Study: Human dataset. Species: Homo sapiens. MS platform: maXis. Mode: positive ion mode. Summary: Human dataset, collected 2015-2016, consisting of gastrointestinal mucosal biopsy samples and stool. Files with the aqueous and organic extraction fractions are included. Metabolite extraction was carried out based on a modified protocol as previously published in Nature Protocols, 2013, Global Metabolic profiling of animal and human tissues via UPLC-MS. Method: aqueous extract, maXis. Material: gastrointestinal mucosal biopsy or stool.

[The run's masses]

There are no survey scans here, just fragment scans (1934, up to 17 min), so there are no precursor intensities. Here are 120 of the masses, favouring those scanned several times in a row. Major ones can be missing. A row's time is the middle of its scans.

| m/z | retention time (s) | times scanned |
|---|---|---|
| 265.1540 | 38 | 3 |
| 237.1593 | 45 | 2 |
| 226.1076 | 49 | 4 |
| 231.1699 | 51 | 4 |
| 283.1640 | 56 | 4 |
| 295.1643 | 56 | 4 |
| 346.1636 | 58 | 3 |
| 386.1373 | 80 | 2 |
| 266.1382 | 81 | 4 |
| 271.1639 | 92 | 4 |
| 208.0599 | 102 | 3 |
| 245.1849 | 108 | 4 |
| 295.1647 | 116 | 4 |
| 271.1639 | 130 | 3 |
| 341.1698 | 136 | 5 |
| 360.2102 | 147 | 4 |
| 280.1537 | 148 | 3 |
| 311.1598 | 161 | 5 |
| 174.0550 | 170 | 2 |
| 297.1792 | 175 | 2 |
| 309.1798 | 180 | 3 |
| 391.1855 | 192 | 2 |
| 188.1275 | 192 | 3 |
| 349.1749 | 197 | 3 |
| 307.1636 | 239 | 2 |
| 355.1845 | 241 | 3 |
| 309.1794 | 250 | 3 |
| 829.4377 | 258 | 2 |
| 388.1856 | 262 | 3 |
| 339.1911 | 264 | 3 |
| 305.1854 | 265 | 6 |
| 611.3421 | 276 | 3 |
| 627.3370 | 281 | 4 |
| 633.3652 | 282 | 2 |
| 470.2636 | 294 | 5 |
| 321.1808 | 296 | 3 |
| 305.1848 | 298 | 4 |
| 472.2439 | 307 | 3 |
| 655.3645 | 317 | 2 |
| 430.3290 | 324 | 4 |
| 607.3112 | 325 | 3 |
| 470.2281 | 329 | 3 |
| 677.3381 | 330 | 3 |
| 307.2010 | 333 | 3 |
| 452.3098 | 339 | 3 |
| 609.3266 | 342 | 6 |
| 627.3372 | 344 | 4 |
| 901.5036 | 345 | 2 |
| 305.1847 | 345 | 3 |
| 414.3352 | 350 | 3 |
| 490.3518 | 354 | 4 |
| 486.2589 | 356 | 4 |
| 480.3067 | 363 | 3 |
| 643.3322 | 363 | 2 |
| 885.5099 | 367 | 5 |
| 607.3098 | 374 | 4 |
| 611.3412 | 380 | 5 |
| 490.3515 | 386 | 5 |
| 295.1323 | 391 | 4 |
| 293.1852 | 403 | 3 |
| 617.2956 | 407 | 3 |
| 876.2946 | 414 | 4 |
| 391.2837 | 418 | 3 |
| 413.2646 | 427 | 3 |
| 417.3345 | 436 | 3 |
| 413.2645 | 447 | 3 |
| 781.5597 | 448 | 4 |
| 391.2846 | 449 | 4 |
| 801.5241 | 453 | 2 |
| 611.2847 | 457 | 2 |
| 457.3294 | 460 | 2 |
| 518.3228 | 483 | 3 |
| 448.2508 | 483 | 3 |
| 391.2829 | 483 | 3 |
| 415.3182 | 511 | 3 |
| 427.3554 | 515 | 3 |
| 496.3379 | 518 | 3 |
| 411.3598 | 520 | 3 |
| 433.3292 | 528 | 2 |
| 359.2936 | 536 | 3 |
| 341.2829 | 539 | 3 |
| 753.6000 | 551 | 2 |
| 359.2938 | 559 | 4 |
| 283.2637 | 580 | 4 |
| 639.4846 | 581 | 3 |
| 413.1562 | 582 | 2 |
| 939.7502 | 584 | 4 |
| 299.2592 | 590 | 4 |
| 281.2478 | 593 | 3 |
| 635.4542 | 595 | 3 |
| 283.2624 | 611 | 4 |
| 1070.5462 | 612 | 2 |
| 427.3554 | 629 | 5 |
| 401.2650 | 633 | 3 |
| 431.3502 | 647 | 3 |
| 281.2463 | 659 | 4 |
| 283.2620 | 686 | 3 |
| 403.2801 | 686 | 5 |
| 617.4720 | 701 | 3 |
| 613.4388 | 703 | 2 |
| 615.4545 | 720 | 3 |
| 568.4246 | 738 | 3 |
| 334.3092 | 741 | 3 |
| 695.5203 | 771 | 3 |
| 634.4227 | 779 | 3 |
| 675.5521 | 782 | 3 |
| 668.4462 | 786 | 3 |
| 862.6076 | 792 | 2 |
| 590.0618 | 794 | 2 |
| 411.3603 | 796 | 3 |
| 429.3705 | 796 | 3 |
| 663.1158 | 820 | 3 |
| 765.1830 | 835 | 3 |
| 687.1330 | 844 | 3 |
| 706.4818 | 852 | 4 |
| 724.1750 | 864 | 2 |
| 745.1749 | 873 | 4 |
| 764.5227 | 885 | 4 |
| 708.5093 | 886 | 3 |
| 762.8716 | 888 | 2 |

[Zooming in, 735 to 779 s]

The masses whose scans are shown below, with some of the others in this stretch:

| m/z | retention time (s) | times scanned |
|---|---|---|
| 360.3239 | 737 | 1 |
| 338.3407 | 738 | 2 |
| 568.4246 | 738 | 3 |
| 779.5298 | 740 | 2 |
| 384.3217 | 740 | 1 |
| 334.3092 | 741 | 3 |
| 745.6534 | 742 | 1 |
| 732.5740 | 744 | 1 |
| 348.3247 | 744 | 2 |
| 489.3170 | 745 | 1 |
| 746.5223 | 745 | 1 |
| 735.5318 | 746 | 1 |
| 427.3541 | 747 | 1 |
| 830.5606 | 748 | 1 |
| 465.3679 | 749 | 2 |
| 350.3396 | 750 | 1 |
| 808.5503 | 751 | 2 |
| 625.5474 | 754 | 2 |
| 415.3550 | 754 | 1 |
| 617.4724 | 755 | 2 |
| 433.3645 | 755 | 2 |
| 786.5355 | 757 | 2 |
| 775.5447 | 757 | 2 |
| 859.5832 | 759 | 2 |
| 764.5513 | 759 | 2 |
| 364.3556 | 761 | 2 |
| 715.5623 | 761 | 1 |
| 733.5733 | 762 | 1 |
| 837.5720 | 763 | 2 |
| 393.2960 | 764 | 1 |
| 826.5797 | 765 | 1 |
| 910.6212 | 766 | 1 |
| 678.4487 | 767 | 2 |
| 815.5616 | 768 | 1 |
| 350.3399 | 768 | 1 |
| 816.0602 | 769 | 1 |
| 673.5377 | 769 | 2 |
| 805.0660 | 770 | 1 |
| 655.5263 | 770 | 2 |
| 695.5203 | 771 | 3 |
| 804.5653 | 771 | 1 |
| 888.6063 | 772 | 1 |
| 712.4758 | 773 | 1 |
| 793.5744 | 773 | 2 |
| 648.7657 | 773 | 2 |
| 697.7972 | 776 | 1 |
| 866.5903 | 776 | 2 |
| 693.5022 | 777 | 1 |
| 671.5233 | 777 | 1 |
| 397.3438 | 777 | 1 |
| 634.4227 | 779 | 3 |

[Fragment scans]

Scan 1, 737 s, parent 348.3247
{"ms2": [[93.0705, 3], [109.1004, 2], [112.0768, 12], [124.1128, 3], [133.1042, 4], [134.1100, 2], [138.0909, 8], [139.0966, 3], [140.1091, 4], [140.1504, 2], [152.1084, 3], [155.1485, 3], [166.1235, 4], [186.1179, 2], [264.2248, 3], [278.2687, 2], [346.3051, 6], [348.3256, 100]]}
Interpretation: Tentative composition C23H42NO+.

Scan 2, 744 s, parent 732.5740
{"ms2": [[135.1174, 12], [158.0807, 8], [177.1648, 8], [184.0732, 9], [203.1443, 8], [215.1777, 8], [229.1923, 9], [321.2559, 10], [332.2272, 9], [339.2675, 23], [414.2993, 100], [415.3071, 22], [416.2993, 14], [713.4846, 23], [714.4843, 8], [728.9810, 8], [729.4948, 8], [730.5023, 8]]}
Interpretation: Tentative composition C44H78NO7+. (p = 0.82).
Peaks:
135.1174 C10H15+
158.0807 C7H12NO3+
321.2559 C24H33+
339.2675 C24H35O+
414.2993 C26H40NO3+
415.3071 C23H43O6+
416.2993 C22H42NO6+

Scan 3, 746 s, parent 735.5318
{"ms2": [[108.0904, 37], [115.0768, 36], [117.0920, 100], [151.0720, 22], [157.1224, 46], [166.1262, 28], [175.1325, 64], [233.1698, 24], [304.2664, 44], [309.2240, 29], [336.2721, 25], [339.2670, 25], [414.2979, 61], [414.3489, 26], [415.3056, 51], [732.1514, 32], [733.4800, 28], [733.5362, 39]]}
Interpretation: Tentative composition C41H77NaO7P+. This ion alone may not settle the call.

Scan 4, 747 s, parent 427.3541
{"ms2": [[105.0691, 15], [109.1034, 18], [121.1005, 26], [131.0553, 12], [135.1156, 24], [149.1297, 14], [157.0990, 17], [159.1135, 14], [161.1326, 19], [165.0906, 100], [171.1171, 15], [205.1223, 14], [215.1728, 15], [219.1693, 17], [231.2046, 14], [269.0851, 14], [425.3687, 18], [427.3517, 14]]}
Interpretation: Small ions: 171.1171 C13H15+, 161.1326 C12H17+, 121.1005 C9H13+, 105.0691 C8H9+. Tentative formulas, best first: C29H47O2+, score 0.21. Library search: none.

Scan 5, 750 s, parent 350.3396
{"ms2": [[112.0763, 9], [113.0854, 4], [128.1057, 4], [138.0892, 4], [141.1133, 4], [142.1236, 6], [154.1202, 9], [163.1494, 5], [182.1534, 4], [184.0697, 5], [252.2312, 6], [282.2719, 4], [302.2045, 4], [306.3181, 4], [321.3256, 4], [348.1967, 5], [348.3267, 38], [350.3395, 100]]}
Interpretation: Tentative composition C23H44NO+. A better scan would help confirm this.

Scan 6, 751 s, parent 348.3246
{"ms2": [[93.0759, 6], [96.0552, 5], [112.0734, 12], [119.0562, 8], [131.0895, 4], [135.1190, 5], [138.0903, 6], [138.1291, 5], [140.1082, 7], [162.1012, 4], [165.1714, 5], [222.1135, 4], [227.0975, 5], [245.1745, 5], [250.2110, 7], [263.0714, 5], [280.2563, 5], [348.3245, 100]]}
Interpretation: Tentative composition C23H42NO+. This spectrum alone may not be enough to confirm it.

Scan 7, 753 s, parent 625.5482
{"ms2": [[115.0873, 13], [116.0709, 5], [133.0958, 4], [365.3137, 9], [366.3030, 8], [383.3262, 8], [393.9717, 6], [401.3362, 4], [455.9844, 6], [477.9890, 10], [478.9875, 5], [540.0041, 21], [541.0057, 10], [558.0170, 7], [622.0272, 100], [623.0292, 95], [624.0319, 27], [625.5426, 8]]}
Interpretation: Ion formula C37H73N2O5+; adduct and structure open. Some main peaks are unassigned, so the spectrum may be mixed.

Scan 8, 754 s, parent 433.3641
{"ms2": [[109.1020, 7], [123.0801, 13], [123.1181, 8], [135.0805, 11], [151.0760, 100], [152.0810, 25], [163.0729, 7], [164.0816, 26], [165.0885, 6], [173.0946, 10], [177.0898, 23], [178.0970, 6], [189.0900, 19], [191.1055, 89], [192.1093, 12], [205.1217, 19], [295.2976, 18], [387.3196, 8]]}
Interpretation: Tentative composition C28H49O3+. This ion alone may not settle the call.

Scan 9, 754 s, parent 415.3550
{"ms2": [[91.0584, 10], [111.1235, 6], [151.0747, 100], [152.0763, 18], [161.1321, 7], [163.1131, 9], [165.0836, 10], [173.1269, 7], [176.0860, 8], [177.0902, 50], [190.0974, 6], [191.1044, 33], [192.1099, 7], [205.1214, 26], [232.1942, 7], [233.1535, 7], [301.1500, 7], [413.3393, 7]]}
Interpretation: Tentative composition C28H47O2+. (p = 0.61). Class: Prenol lipids.
Ranked candidates for C28H46O2 [M+H]+:
CC(C)=CCCC(C)CCCC(C)CCCC1(C)CCc2cc(O)c(C)c(C)c2O1 0.14
CC(=CCCC(C)CCCC1(C)CCc2cc(O)c(C)c(C)c2O1)CCCC(C)C 0.08
CC(=CCCC1(C)CCc2cc(O)c(C)c(C)c2O1)CCCC(C)CCCC(C)C 0.07
CC(=CCCC(C)CCCC1(C)CCc2c(C)c(O)cc(C)c2O1)CCCC(C)C 0.07
CC(C)=CCCC(C)CCCC(C)CCCC1(C)CCc2c(C)c(O)cc(C)c2O1 0.06
not listed 0.58
Peaks:
151.0747 C9H11O2+
161.1321 C12H17+
177.0902 C11H13O2+
205.1214 C13H17O2+
233.1535 C15H21O2+

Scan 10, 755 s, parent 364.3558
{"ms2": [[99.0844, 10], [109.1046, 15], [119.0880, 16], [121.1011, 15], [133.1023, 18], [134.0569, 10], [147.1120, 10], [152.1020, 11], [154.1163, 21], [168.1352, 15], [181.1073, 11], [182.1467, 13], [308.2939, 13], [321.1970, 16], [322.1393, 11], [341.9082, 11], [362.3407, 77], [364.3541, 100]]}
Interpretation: Neutral losses: C4H8 to 308.2939. Small ions: 147.1120 C6H15N2O2+, 121.1011 C9H13+. Tentative formulas, best first: C24H46NO+, score 0.11. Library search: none.

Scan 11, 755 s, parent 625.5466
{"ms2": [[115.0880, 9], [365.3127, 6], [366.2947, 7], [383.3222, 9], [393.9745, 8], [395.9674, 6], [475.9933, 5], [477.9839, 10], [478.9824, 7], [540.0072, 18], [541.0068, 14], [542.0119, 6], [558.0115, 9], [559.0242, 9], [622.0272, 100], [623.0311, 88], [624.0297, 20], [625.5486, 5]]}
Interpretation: Ion formula C37H73N2O5+; adduct and structure open. Some main peaks are unassigned, so the spectrum may be mixed.

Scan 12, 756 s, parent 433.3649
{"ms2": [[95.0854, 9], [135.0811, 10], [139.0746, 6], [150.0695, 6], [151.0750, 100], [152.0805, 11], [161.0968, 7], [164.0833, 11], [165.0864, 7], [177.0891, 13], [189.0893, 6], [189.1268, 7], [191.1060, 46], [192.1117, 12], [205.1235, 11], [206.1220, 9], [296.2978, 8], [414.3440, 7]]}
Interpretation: Tentative composition C28H49O3+. This ion alone may not settle the call. (p = 0.54).
Peaks:
95.0854 C7H11+
135.0811 C9H11O+
139.0746 C8H11O2+
151.0750 C9H11O2+
161.0968 C11H13O+
164.0833 C10H12O2+•
189.1268 C13H17O+
191.1060 C12H15O2+

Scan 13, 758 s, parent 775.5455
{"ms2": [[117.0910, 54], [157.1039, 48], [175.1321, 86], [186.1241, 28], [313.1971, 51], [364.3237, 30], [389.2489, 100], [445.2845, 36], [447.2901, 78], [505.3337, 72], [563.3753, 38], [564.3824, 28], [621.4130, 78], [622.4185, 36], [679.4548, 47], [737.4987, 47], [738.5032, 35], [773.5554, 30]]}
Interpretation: Tentative composition C42H80O10P+. A better scan would help confirm this.

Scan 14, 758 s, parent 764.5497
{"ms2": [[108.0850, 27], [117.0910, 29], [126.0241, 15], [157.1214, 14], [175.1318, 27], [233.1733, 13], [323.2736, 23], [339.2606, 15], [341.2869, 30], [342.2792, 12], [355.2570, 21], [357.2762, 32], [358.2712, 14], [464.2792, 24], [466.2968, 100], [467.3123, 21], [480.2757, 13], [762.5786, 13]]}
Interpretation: Small ions: 117.0910 C6H13O2+. Formula: undetermined. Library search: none.

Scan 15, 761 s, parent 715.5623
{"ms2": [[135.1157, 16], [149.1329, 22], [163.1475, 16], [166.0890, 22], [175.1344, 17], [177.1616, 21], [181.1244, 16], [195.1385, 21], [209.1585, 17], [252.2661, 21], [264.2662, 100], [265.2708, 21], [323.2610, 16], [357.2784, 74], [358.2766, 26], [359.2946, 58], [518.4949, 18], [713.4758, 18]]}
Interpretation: Small ions: 163.1475 C12H19+, 149.1329 C11H17+. Formula: undetermined. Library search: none.

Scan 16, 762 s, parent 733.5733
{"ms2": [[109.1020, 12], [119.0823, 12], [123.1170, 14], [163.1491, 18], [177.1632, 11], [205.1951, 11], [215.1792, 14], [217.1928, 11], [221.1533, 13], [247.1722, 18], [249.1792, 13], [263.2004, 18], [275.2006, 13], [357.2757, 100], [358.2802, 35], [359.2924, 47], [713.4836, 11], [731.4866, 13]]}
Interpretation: Tentative composition C48H77O5+. A better scan would help confirm this.

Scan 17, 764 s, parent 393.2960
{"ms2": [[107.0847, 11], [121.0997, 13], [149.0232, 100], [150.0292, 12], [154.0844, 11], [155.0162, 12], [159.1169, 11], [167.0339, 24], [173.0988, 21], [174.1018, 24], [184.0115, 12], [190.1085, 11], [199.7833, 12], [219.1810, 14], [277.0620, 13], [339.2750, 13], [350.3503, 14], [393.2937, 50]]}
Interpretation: Tentative composition C22H42NaO4+. A better scan would help confirm this.

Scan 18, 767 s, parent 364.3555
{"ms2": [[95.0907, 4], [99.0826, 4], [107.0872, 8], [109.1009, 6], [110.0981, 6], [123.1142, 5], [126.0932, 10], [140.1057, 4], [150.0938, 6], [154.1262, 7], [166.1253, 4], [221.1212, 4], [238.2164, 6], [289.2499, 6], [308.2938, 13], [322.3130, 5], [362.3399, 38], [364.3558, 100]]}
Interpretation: Neutral losses: C4H8 to 308.2938. Small ions: 109.1009 C8H13+. Tentative formulas, best first: C24H46NO+, score 0.18. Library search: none.

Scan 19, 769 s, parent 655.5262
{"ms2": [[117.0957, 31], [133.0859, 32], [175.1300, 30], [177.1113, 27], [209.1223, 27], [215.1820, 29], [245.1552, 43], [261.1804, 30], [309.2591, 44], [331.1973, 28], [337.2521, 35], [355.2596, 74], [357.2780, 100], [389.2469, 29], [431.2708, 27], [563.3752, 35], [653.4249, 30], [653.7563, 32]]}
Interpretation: Tentative composition C42H71O5+. Some main peaks are unassigned, so the spectrum may be mixed.

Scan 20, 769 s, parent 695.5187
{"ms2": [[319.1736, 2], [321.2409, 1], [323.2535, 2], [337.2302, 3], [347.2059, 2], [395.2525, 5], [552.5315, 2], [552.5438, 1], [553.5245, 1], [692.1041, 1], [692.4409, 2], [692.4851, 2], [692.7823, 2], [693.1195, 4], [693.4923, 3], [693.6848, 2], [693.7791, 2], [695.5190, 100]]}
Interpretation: Ion formula C42H72NaO6+; adduct and structure open. This ion alone may not settle the call.

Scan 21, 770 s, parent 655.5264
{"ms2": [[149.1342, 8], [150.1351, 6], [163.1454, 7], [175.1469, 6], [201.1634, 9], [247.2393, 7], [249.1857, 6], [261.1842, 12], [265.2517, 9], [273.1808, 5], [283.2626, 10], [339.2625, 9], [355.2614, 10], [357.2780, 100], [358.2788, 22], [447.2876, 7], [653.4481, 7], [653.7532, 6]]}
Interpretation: [M+H]+ of C42H70O5; probably CCCCCC=CCC=CCCCCCCCC(=O)OC1CCC2(C)C(CCC3C2CC(O)C2(C)C(C(C)CCC(=O)O)CCC32)C1 or a near isomer. (p = 0.75). Class: Steroids and steroid derivatives.
Ranked candidates for C42H70O5 [M+H]+:
CCCCCC=CCC=CCCCCCCCC(=O)OC1CCC2(C)C(CCC3C2CC(O)C2(C)C(C(C)CCC(=O)O)CCC32)C1 0.43
not listed 0.57
Peaks:
201.1634 C15H21+
249.1857 C16H25O2+
261.1842 C17H25O2+
265.2517 C18H33O+
283.2626 C18H35O2+
355.2614 C24H35O2+
357.2780 C24H37O2+

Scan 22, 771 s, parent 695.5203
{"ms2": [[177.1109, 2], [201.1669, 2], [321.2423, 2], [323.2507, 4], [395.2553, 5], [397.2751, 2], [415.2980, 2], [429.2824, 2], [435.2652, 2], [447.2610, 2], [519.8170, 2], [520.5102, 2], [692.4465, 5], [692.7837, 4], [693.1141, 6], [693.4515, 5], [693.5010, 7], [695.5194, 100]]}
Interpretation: Ion formula C42H72NaO6+; adduct and structure open. This ion alone may not settle the call.

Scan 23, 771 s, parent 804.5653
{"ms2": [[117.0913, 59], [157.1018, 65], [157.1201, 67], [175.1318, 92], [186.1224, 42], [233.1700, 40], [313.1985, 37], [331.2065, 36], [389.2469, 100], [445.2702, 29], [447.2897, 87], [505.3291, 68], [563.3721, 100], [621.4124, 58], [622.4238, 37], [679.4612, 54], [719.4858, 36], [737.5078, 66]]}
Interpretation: Small ions: 157.1018 C12H13+, 117.0913 C6H13O2+. Formula: undetermined. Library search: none.

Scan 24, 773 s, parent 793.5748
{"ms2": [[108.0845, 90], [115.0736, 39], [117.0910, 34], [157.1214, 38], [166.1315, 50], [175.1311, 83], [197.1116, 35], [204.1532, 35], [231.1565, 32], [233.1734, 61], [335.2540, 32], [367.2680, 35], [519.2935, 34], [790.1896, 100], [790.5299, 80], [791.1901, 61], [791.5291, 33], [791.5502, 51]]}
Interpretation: Tentative composition C46H82O8P+. This ion alone may not settle the call. Some main peaks are unassigned, so the spectrum may be mixed.

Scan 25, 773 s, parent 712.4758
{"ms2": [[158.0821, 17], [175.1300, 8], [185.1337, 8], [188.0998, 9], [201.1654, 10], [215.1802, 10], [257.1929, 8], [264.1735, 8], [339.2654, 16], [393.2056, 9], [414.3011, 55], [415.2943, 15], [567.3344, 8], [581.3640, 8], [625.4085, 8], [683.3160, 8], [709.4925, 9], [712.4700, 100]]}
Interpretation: Formula: undetermined. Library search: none.

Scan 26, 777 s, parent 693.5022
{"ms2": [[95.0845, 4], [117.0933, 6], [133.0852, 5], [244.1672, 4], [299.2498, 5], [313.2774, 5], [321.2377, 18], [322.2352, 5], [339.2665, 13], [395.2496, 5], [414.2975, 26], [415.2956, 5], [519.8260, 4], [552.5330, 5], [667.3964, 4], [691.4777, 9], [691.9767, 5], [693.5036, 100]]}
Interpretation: Ion formula C42H70NaO6+; adduct and structure open. This ion alone may not settle the call.

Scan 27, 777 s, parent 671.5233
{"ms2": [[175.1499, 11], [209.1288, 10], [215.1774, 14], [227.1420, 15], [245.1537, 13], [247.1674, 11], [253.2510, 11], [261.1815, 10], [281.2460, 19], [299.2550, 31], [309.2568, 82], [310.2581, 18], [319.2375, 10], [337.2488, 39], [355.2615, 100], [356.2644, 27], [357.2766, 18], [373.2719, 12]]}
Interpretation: Formula: undetermined. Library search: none.

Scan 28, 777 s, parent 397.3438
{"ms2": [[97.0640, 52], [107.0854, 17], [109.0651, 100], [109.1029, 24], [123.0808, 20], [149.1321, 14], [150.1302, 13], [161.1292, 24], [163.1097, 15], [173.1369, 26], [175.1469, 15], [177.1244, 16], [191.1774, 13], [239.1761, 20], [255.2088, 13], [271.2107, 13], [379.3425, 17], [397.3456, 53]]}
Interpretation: Ion formula C28H45O+; adduct and structure open. A better scan would help confirm this.

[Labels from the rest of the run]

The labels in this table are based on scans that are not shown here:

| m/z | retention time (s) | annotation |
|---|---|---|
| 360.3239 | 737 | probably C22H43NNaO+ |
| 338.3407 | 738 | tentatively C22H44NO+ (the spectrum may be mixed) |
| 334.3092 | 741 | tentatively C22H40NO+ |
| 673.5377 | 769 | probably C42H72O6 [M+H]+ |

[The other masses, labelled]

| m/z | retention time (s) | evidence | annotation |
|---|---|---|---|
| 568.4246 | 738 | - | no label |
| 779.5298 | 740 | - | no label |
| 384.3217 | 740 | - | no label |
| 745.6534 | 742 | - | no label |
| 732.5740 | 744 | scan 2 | tentatively C44H78NO7+ |
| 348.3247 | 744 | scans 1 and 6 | tentatively C23H42NO+ |
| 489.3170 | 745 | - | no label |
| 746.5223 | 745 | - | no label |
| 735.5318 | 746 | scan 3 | tentatively C41H77NaO7P+ |
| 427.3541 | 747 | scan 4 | no label |
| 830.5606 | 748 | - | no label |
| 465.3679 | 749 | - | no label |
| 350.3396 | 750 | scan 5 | tentatively C23H44NO+ |
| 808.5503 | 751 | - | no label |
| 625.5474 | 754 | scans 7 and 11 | probably C37H73N2O5+ (the spectrum may be mixed) |
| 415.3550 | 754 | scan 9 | tentatively C28H47O2+ |
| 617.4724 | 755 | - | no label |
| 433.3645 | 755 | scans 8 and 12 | tentatively C28H49O3+ |
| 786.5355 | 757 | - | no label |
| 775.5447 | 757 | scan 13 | tentatively C42H80O10P+ |
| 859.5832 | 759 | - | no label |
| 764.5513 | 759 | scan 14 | no label |
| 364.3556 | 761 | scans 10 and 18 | no label |
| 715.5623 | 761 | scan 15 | no label |
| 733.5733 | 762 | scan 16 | tentatively C48H77O5+ |
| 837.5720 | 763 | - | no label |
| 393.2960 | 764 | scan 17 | tentatively C22H42NaO4+ |
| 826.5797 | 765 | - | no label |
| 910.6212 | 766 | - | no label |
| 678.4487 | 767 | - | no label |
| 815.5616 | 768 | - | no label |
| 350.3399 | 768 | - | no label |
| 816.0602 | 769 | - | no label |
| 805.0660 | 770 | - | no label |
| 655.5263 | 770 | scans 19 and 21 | likely CCCCCC=CCC=CCCCCCCCC(=O)OC1CCC2(C)C(CCC3C2CC(O)C2(C)C(C(C)CCC(=O)O)CCC32)C1 or an isomer, C42H70O5 [M+H]+ |
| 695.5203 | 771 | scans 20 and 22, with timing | probably [M+Na]+ of the molecule that gives 673.5377 (C42H72O6) |
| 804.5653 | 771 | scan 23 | no label |
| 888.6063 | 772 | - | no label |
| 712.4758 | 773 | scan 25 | no label |
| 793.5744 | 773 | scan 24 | tentatively C46H82O8P+ (the spectrum may be mixed) |
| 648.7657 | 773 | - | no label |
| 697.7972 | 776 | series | probably a PEG-type polymer or detergent, one of a series 44.026 Da apart in neutral mass |
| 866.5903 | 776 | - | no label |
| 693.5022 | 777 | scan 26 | probably C42H70NaO6+ |
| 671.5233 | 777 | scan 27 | no label |
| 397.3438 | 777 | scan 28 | probably C28H45O+ |
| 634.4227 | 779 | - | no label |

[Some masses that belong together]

- At 769 s, 2 masses probably come from one molecule, C42H72O6: 673.5377 [M+H]+ and 695.5203 [M+Na]+.